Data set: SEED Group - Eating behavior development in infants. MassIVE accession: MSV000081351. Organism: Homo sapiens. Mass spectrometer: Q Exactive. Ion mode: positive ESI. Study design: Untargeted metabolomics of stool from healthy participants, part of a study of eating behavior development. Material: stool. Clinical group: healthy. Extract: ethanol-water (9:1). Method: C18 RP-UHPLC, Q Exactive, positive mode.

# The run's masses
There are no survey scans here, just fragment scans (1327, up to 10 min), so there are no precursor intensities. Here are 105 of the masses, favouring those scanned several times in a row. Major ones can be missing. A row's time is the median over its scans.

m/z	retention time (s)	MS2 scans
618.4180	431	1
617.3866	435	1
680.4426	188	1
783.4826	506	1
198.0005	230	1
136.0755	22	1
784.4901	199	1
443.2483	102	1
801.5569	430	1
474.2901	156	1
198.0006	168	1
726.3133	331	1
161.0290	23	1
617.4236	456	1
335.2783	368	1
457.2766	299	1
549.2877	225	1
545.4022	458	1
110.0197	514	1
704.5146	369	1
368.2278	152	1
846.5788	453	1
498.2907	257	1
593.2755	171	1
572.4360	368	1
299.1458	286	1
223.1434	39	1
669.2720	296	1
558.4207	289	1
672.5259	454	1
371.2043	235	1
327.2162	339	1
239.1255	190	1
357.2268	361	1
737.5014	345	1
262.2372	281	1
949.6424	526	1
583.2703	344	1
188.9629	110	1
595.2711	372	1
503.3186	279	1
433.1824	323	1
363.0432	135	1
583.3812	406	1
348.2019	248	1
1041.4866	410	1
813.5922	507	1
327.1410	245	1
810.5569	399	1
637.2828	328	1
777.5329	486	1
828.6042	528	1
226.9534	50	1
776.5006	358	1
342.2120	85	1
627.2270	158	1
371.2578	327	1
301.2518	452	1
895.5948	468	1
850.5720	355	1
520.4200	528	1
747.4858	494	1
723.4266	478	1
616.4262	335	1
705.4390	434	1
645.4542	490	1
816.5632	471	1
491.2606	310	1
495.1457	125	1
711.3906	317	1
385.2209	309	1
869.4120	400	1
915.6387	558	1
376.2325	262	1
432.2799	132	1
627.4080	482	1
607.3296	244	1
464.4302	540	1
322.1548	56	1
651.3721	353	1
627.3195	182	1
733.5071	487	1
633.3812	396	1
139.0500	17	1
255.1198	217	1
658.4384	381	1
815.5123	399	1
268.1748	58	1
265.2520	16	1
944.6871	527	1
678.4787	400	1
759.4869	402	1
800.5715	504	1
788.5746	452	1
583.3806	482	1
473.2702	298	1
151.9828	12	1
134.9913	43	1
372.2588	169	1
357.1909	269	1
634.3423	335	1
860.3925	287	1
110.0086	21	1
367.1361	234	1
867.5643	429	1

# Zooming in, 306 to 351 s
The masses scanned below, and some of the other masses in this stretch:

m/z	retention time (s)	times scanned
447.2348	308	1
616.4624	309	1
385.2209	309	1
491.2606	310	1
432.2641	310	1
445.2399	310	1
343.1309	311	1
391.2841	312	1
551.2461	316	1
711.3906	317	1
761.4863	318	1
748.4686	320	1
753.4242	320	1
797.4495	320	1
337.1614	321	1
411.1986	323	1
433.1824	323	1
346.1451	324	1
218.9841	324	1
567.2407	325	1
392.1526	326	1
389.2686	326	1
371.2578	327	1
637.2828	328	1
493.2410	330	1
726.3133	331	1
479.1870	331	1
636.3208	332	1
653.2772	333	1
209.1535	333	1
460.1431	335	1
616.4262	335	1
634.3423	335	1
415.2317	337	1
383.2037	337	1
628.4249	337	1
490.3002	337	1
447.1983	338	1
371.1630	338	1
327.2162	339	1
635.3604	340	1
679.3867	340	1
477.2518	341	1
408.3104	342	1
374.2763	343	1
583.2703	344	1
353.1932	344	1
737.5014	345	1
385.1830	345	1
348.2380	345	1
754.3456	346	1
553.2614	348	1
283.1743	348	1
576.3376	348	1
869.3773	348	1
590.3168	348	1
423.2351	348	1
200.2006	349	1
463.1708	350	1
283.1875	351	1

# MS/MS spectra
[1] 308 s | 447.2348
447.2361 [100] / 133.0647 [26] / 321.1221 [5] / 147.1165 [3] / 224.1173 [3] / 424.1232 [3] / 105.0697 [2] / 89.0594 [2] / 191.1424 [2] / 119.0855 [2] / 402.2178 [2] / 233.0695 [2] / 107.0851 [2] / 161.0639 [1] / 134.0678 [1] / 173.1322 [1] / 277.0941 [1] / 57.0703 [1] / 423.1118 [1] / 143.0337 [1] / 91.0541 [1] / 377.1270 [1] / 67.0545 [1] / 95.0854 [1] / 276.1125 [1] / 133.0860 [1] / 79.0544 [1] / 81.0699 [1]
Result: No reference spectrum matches. Formula: undetermined. Fragments with one fitting formula: 147.1165 C11H15+, 119.0855 C9H11+, 107.0851 C8H11+, 105.0697 C8H9+, 89.0594 C4H9O2+.

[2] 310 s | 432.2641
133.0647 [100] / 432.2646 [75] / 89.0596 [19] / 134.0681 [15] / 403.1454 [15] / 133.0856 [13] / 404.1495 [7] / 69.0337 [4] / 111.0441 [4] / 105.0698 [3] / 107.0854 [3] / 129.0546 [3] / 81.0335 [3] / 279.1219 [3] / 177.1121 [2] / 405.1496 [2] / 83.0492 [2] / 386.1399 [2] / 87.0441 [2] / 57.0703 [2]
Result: Best ion formula, uncertain: C27H34N3O2+.
Peaks:
  69.0337: C4H5O+
  133.0647: C9H9O+
  432.2646: C27H34N3O2+ precursor

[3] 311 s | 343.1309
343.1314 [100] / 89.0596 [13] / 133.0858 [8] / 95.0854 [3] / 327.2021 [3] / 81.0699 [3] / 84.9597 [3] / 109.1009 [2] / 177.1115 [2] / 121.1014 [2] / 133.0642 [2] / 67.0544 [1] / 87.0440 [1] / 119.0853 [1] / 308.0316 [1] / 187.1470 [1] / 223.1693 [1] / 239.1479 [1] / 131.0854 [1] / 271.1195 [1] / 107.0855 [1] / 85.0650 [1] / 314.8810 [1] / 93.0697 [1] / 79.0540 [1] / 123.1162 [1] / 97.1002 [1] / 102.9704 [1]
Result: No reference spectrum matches. Ranked ion formulas (unconfirmed): C16H24O6P+, score 0.26. Fragments with one fitting formula: 131.0854 C10H11+, 121.1014 C9H13+, 119.0853 C9H11+, 109.1009 C8H13+, 107.0855 C8H11+, 95.0854 C7H11+, 93.0697 C7H9+, 89.0596 C4H9O2+, 87.0440 C4H7O2+, 85.0650 C5H9O+, 81.0699 C6H9+, 79.0540 C6H7+, 67.0544 C5H7+. Often a marker: 89.0596 (polyethylene glycol unit); isomers are possible.

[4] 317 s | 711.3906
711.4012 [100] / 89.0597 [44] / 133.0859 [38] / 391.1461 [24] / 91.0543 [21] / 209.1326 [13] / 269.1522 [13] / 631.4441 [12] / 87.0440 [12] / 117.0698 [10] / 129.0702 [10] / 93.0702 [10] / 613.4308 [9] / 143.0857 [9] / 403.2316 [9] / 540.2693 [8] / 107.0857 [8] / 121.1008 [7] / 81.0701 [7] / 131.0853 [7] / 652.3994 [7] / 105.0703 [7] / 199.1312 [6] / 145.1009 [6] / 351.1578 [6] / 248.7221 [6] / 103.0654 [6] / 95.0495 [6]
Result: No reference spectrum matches. Formula: undetermined. Fragments with one fitting formula: 145.1009 C11H13+, 143.0857 C11H11+, 131.0853 C10H11+, 129.0702 C10H9+, 121.1008 C9H13+, 117.0698 C9H9+, 107.0857 C8H11+, 105.0703 C8H9+, 95.0495 C6H7O+, 93.0702 C7H9+, 91.0543 C7H7+, 89.0597 C4H9O2+, 87.0440 C4H7O2+, 81.0701 C6H9+. Often a marker: 91.0543 (benzyl or tropylium), 89.0597 (polyethylene glycol unit); isomers are possible.

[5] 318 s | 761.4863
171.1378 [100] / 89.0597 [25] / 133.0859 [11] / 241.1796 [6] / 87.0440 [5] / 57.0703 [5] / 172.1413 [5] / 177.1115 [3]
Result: Tentatively CCCCCCCC(=O)OCCOCCOCCOCCOCCOCCOCCOCCOCCOCCOCCOCCOCCOCCO (C36H72O16, [M+H]+). Likely class: Fatty Acyls.
Peaks:
  57.0703: C4H9+
  87.0440: C4H7O2+
  89.0597: C4H9O2+
  171.1378: C10H19O2+
  241.1796: C14H25O3+
Chance of each structure for C36H72O16 [M+H]+:
  0.68 CCCCCCCC(=O)OCCOCCOCCOCCOCCOCCOCCOCCOCCOCCOCCOCCOCCOCCO
  0.06 CCCCC(CC)C(=O)OCCOCCOCCOCCOCCOCCOCCOCCOCCOCCOCCOCCOCCOCCO
  0.26 something else

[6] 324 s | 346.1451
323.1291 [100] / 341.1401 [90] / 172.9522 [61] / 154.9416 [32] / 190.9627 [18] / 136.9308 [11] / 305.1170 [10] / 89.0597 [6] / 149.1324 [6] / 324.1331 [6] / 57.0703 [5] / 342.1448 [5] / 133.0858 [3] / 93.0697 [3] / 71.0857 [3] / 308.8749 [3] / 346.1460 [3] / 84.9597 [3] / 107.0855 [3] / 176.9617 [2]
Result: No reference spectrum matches. Formula: undetermined. Fragments with one fitting formula: 149.1324 C11H17+, 89.0597 C4H9O2+, 57.0703 C4H9+.

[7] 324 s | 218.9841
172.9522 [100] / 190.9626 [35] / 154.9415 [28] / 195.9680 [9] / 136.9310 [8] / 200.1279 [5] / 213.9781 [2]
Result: Likely inorganic or metal-containing ion.

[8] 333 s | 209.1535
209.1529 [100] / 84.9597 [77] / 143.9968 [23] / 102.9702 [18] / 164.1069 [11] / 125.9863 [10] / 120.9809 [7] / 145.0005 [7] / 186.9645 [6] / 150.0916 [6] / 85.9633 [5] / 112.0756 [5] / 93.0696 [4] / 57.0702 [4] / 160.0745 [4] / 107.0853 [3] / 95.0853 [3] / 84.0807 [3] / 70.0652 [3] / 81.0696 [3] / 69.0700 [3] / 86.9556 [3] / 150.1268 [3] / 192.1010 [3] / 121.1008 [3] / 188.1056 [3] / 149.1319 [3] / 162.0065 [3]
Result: Best ion formula, uncertain: C13H21O2+. This scan alone may not settle the call. Some main peaks are unassigned, so the spectrum may be mixed.

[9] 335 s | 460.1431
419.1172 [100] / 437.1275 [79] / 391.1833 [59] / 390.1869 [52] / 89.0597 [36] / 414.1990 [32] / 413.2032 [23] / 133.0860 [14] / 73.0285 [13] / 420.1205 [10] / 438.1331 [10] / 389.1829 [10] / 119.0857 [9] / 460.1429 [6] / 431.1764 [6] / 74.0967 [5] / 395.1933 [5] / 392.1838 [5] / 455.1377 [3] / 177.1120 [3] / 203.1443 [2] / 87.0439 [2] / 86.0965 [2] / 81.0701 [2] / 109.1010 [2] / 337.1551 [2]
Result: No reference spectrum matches. Formula: undetermined. Fragments with one fitting formula: 119.0857 C9H11+, 89.0597 C4H9O2+, 74.0967 C4H12N+, 73.0285 C3H5O2+. Often a marker: 89.0597 (polyethylene glycol unit); isomers are possible.

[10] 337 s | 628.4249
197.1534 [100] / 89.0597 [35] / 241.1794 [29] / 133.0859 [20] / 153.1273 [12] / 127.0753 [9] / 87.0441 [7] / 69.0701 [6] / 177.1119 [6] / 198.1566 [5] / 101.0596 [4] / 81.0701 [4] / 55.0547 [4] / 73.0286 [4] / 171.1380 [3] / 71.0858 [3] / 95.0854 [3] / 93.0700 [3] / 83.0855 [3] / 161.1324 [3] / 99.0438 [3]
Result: Ion C30H62NO12+, likely [M+NH4]+ of C30H58O12; structure open.
Peaks:
  69.0701: C5H9+
  87.0441: C4H7O2+
  89.0597: C4H9O2+
  101.0596: C5H9O2+
  127.0753: C7H11O2+
  153.1273: C10H17O+
  177.1119: C8H17O4+
  197.1534: C12H21O2+
  241.1794: C14H25O3+
Chance of each structure for C30H58O12 [M+NH4]+:
  0.13 C=CCCCCCCCC(=O)OCCOCCOCCOCCOCCOCCOCCOCCOCCOCCO (in silico)
  0.87 something else

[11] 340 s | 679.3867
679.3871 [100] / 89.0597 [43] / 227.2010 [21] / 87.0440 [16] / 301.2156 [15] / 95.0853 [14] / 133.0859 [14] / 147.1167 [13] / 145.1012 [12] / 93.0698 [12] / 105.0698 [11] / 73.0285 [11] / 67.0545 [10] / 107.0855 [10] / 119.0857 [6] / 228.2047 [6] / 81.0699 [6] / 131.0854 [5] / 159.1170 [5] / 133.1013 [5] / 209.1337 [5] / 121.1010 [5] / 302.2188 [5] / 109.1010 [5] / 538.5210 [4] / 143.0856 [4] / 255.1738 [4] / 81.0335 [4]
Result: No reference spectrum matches. Ranked ion formulas (unconfirmed): C33H59O14+, score 0.19. Fragments with one fitting formula: 159.1170 C12H15+, 147.1167 C11H15+, 145.1012 C11H13+, 143.0856 C11H11+, 131.0854 C10H11+, 121.1010 C9H13+, 119.0857 C9H11+, 109.1010 C8H13+, 107.0855 C8H11+, 105.0698 C8H9+, 95.0853 C7H11+, 93.0698 C7H9+, 89.0597 C4H9O2+, 87.0440 C4H7O2+, 81.0699 C6H9+, 81.0335 C5H5O+, 73.0285 C3H5O2+, 67.0545 C5H7+. Often a marker: 89.0597 (polyethylene glycol unit); isomers are possible.

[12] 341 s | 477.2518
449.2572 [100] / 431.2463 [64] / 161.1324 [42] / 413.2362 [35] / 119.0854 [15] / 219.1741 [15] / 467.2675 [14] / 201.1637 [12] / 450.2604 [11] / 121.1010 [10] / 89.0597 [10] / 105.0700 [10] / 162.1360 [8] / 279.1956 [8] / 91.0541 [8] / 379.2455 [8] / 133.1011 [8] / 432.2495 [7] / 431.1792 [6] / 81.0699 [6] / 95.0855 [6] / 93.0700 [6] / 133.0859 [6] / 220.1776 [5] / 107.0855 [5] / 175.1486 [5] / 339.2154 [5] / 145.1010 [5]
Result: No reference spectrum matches. Ranked ion formulas (unconfirmed): C25H38N2O5P+, score 0.22. Mass differences fit CO to 449.2572, CH2O2 to 431.2463, CH2O2 + H2O to 413.2362. Fragments with one fitting formula: 161.1324 C12H17+, 121.1010 C9H13+, 119.0854 C9H11+, 107.0855 C8H11+, 105.0700 C8H9+, 95.0855 C7H11+, 93.0700 C7H9+, 91.0541 C7H7+, 89.0597 C4H9O2+, 81.0699 C6H9+.

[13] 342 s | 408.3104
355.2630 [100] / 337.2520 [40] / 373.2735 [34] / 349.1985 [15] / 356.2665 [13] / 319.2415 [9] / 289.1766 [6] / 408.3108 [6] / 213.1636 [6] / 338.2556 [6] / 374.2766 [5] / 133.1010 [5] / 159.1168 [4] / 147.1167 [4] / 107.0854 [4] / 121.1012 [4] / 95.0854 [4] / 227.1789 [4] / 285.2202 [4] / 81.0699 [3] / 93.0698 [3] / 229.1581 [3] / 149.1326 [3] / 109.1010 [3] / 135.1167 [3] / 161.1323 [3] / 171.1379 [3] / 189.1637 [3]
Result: [M+NH4]+ of C24H38O4; a weak lead is 7alpha-hydroxy-3-oxo-5beta-cholan-24-oate, CC(CCC(=O)O)C1CCC2C3C(O)CC4CC(=O)CCC4(C)C3CCC12C or something close to it.
Peaks:
  107.0854: C8H11+
  121.1012: C9H13+
  147.1167: C11H15+
  159.1168: C12H15+
  213.1636: C16H21+
  319.2415: C24H31+
  337.2520: C24H33O+
  355.2630: C24H35O2+
  373.2735: C24H37O3+
  408.3108: C24H42NO4+ precursor

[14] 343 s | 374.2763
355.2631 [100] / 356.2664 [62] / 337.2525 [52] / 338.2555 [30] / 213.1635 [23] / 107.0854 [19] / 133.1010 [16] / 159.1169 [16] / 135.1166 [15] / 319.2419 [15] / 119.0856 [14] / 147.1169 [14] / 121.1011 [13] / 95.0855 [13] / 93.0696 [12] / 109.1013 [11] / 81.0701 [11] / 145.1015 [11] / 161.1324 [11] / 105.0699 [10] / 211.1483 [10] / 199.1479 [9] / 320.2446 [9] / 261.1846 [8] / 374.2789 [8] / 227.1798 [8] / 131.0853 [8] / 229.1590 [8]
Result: Ion formula C24H37O3+; adduct and structure open. Likely class: Steroids and steroid derivatives. What was isolated is the M+1 isotope of that ion.

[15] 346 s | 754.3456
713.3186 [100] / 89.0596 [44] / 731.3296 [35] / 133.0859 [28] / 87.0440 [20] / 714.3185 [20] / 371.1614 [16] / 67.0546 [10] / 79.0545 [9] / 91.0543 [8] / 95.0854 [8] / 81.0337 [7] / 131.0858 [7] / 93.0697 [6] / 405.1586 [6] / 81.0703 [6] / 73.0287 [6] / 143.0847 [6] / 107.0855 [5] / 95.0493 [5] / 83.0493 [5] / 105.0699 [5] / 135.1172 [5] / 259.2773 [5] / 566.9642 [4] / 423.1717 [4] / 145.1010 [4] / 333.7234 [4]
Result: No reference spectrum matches. Formula: undetermined. Fragments with one fitting formula: 143.0847 C11H11+, 131.0858 C10H11+, 107.0855 C8H11+, 95.0854 C7H11+, 95.0493 C6H7O+, 93.0697 C7H9+, 91.0543 C7H7+, 89.0596 C4H9O2+, 87.0440 C4H7O2+, 81.0703 C6H9+, 81.0337 C5H5O+, 79.0545 C6H7+, 73.0287 C3H5O2+, 67.0546 C5H7+. Often a marker: 89.0596 (polyethylene glycol unit); isomers are possible.

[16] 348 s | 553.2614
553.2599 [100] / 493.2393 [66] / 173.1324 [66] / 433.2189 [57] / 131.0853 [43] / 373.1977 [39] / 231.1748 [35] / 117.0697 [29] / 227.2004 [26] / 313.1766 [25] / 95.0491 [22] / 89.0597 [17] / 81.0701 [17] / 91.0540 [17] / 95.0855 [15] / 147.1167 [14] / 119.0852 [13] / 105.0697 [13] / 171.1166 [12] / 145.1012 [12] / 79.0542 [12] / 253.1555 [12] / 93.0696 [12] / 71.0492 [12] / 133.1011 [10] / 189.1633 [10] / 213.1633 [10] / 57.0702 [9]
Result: Ion C26H42NaO11+, likely [M+Na]+ of C26H42O11; structure open.
Peaks:
  57.0702: C4H9+
  71.0492: C4H7O+
  79.0542: C6H7+
  81.0701: C6H9+
  89.0597: C4H9O2+
  91.0540: C7H7+
  93.0696: C7H9+
  95.0491: C6H7O+
  95.0855: C7H11+
  105.0697: C8H9+
  117.0697: C9H9+
  119.0852: C9H11+
  131.0853: C10H11+
  145.1012: C11H13+
  147.1167: C11H15+
  171.1166: C13H15+
  173.1324: C13H17+
  189.1633: C14H21+
  213.1633: C16H21+
  227.2004: C14H27O2+
  231.1748: C16H23O+
  253.1555: C16H22NaO+
  313.1766: C18H26NaO3+
  373.1977: C20H30NaO5+
  433.2189: C22H34NaO7+
  493.2393: C24H38NaO9+
  553.2599: C26H42NaO11+ precursor

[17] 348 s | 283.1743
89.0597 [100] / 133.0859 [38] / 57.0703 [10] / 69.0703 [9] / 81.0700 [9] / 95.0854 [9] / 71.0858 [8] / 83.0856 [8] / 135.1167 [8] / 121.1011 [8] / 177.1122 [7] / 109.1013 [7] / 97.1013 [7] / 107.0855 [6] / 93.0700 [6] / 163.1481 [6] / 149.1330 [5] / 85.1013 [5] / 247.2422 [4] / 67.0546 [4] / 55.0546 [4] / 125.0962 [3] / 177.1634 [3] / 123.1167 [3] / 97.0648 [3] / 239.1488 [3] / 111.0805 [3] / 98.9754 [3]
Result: Hexaethylene glycol, OCCOCCOCCOCCOCCOCCO or a close isomer (C12H26O7, [M+H]+).
Peaks:
  55.0546: C4H7+
  57.0703: C4H9+
  67.0546: C5H7+
  69.0703: C5H9+
  71.0858: C5H11+
  81.0700: C6H9+
  83.0856: C6H11+
  85.1013: C6H13+
  89.0597: C4H9O2+
  93.0700: C7H9+
  95.0854: C7H11+
  97.1013: C7H13+
  107.0855: C8H11+
  109.1013: C8H13+
  121.1011: C9H13+
  135.1167: C10H15+
  149.1330: C11H17+
  177.1122: C8H17O4+
Chance of each structure for C12H26O7 [M+H]+:
  0.46 Hexaethylene glycol, OCCOCCOCCOCCOCCOCCO
  0.54 something else

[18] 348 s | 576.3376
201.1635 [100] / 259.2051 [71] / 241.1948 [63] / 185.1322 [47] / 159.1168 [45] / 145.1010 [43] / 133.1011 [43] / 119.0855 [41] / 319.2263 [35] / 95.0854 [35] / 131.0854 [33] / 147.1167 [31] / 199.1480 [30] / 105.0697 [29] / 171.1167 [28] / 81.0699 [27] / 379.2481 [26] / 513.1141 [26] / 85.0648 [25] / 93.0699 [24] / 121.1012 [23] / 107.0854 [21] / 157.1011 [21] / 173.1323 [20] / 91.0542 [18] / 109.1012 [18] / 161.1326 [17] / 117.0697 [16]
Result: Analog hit: a known compound | C=C1C(OC2OC(CO)C(O)C(O)C2O)CC2C(C)(C)C(O)CCC2(C)C1CCC(C)=CCOC(=O)CC(=O)O | [M+NH4]+ | delta -12.0000 | -C. That gives C28H46O11 ([M+NH4]+). The formula is firmer than the structure.
Peaks:
  81.0699: C6H9+
  91.0542: C7H7+
  93.0699: C7H9+
  95.0854: C7H11+
  105.0697: C8H9+
  107.0854: C8H11+
  109.1012: C8H13+
  117.0697: C9H9+
  119.0855: C9H11+
  121.1012: C9H13+
  131.0854: C10H11+
  145.1010: C11H13+
  147.1167: C11H15+
  157.1011: C12H13+
  159.1168: C12H15+
  161.1326: C12H17+
  171.1167: C13H15+
  173.1323: C13H17+
  185.1322: C14H17+
  199.1480: C15H19+
  201.1635: C15H21+
  241.1948: C18H25+

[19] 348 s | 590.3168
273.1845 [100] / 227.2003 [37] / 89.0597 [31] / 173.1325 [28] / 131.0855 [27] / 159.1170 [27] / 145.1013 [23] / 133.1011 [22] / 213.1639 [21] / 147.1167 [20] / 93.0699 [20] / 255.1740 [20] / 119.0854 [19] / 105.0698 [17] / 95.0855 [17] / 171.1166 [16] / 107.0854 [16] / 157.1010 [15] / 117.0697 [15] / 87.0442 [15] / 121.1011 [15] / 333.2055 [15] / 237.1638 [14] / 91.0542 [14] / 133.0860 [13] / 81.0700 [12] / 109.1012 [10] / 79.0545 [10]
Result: Ion C28H48NO12+, likely [M+NH4]+ of C28H44O12; structure open.
Peaks:
  79.0545: C6H7+
  81.0700: C6H9+
  87.0442: C4H7O2+
  89.0597: C4H9O2+
  91.0542: C7H7+
  93.0699: C7H9+
  95.0855: C7H11+
  105.0698: C8H9+
  107.0854: C8H11+
  109.1012: C8H13+
  117.0697: C9H9+
  119.0854: C9H11+
  121.1011: C9H13+
  131.0855: C10H11+
  145.1013: C11H13+
  147.1167: C11H15+
  157.1010: C12H13+
  159.1170: C12H15+
  171.1166: C13H15+
  173.1325: C13H17+
  213.1639: C16H21+
  227.2003: C14H27O2+
  237.1638: C18H21+
  255.1740: C18H23O+
  273.1845: C18H25O2+
  333.2055: C20H29O4+

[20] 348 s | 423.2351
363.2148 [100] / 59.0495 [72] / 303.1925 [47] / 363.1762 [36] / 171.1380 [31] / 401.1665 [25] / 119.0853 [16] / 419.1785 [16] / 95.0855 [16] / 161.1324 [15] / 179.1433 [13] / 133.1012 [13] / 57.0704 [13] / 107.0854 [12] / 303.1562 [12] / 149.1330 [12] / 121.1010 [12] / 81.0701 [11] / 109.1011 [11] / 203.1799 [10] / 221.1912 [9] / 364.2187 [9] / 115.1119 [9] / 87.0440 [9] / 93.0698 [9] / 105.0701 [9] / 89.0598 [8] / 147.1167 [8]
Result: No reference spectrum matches. Ranked ion formulas (unconfirmed): C21H36NaO7+, score 0.16. Mass differences fit C2H4O2 to 363.2148. Fragments with one fitting formula: 171.1380 C10H19O2+, 161.1324 C12H17+, 149.1330 C11H17+, 147.1167 C11H15+, 121.1010 C9H13+, 119.0853 C9H11+, 115.1119 C7H15O+, 109.1011 C8H13+, 107.0854 C8H11+, 105.0701 C8H9+, 95.0855 C7H11+, 93.0698 C7H9+, 89.0598 C4H9O2+, 87.0440 C4H7O2+, 81.0701 C6H9+, 59.0495 C3H7O+, 57.0704 C4H9+.

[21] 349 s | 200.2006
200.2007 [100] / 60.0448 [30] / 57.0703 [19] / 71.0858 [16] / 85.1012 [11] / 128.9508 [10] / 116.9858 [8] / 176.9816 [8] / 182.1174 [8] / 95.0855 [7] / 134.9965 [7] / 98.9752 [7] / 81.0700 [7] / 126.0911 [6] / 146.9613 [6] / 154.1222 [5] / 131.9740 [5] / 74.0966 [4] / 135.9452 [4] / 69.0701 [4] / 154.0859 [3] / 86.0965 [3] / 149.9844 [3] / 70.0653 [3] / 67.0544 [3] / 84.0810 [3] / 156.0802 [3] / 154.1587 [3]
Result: Ion C12H26NO+, likely [M+H]+ of C12H25NO; structure open.
Peaks:
  57.0703: C4H9+
  60.0448: C2H6NO+
  67.0544: C5H7+
  69.0701: C5H9+
  70.0653: C4H8N+
  71.0858: C5H11+
  74.0966: C4H12N+
  81.0700: C6H9+
  84.0810: C5H10N+
  85.1012: C6H13+
  86.0965: C5H12N+
  95.0855: C7H11+
  154.1587: C10H20N+
  200.2007: C12H26NO+ precursor

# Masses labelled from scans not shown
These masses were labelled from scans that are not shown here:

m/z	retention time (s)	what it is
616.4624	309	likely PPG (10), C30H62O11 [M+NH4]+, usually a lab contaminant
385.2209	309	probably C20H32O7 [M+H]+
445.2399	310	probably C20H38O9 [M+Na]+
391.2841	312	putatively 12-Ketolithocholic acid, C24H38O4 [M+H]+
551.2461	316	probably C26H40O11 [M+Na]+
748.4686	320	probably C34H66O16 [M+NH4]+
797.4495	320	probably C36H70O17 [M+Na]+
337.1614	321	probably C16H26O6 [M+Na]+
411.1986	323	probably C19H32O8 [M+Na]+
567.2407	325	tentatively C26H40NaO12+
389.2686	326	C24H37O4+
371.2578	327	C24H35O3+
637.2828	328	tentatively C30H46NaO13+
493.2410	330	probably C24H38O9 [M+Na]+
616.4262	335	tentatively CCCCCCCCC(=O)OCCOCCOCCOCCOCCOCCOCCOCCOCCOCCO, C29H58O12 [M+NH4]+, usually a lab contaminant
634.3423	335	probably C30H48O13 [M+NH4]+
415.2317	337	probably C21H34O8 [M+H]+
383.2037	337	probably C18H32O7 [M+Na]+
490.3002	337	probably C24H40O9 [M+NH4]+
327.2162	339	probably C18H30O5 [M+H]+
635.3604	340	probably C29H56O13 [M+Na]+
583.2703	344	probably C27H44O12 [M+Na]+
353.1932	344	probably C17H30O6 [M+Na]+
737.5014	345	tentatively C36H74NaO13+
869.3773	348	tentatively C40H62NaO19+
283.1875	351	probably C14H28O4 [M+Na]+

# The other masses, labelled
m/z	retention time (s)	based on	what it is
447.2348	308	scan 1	unknown
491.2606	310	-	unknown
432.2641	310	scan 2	tentatively C27H34N3O2+
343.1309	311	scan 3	unknown
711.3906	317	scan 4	unknown
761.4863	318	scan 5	tentatively CCCCCCCC(=O)OCCOCCOCCOCCOCCOCCOCCOCCOCCOCCOCCOCCOCCOCCO, C36H72O16 [M+H]+, usually a lab contaminant
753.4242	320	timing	probably [M+Na]+ of the molecule that gives 748.4686 (C34H66O16)
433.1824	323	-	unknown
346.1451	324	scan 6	unknown
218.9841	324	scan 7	probably an inorganic or metal-containing ion
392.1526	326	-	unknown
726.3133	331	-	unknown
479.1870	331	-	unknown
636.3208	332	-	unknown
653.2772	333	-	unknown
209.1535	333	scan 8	tentatively C13H21O2+ (the spectrum may be mixed)
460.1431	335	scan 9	unknown
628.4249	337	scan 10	probably C30H58O12 [M+NH4]+
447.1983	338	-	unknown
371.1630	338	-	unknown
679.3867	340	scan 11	unknown
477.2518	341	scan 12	unknown
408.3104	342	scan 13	tentatively 7alpha-hydroxy-3-oxo-5beta-cholan-24-oate or an isomer, C24H38O4 [M+NH4]+
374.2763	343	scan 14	perhaps an isotope peak of C24H37O3+
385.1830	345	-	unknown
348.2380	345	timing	probably [M+NH4]+ of the molecule that gives 353.1932 (C17H30O6)
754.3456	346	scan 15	unknown
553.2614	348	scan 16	probably C26H42O11 [M+Na]+
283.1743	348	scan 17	Hexaethylene glycol or an isomer, C12H26O7 [M+H]+, usually a lab contaminant
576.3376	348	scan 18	probably C28H46O11 [M+NH4]+
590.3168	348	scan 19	probably C28H44O12 [M+NH4]+
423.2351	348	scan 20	unknown
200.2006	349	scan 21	probably C12H25NO [M+H]+
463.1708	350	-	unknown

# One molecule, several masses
- At 320 s, 2 masses probably come from one molecule, C34H66O16: 748.4686 [M+NH4]+ and 753.4242 [M+Na]+.
- At 344 s, 2 masses probably come from one molecule, C17H30O6: 353.1932 [M+Na]+ and 348.2380 [M+NH4]+.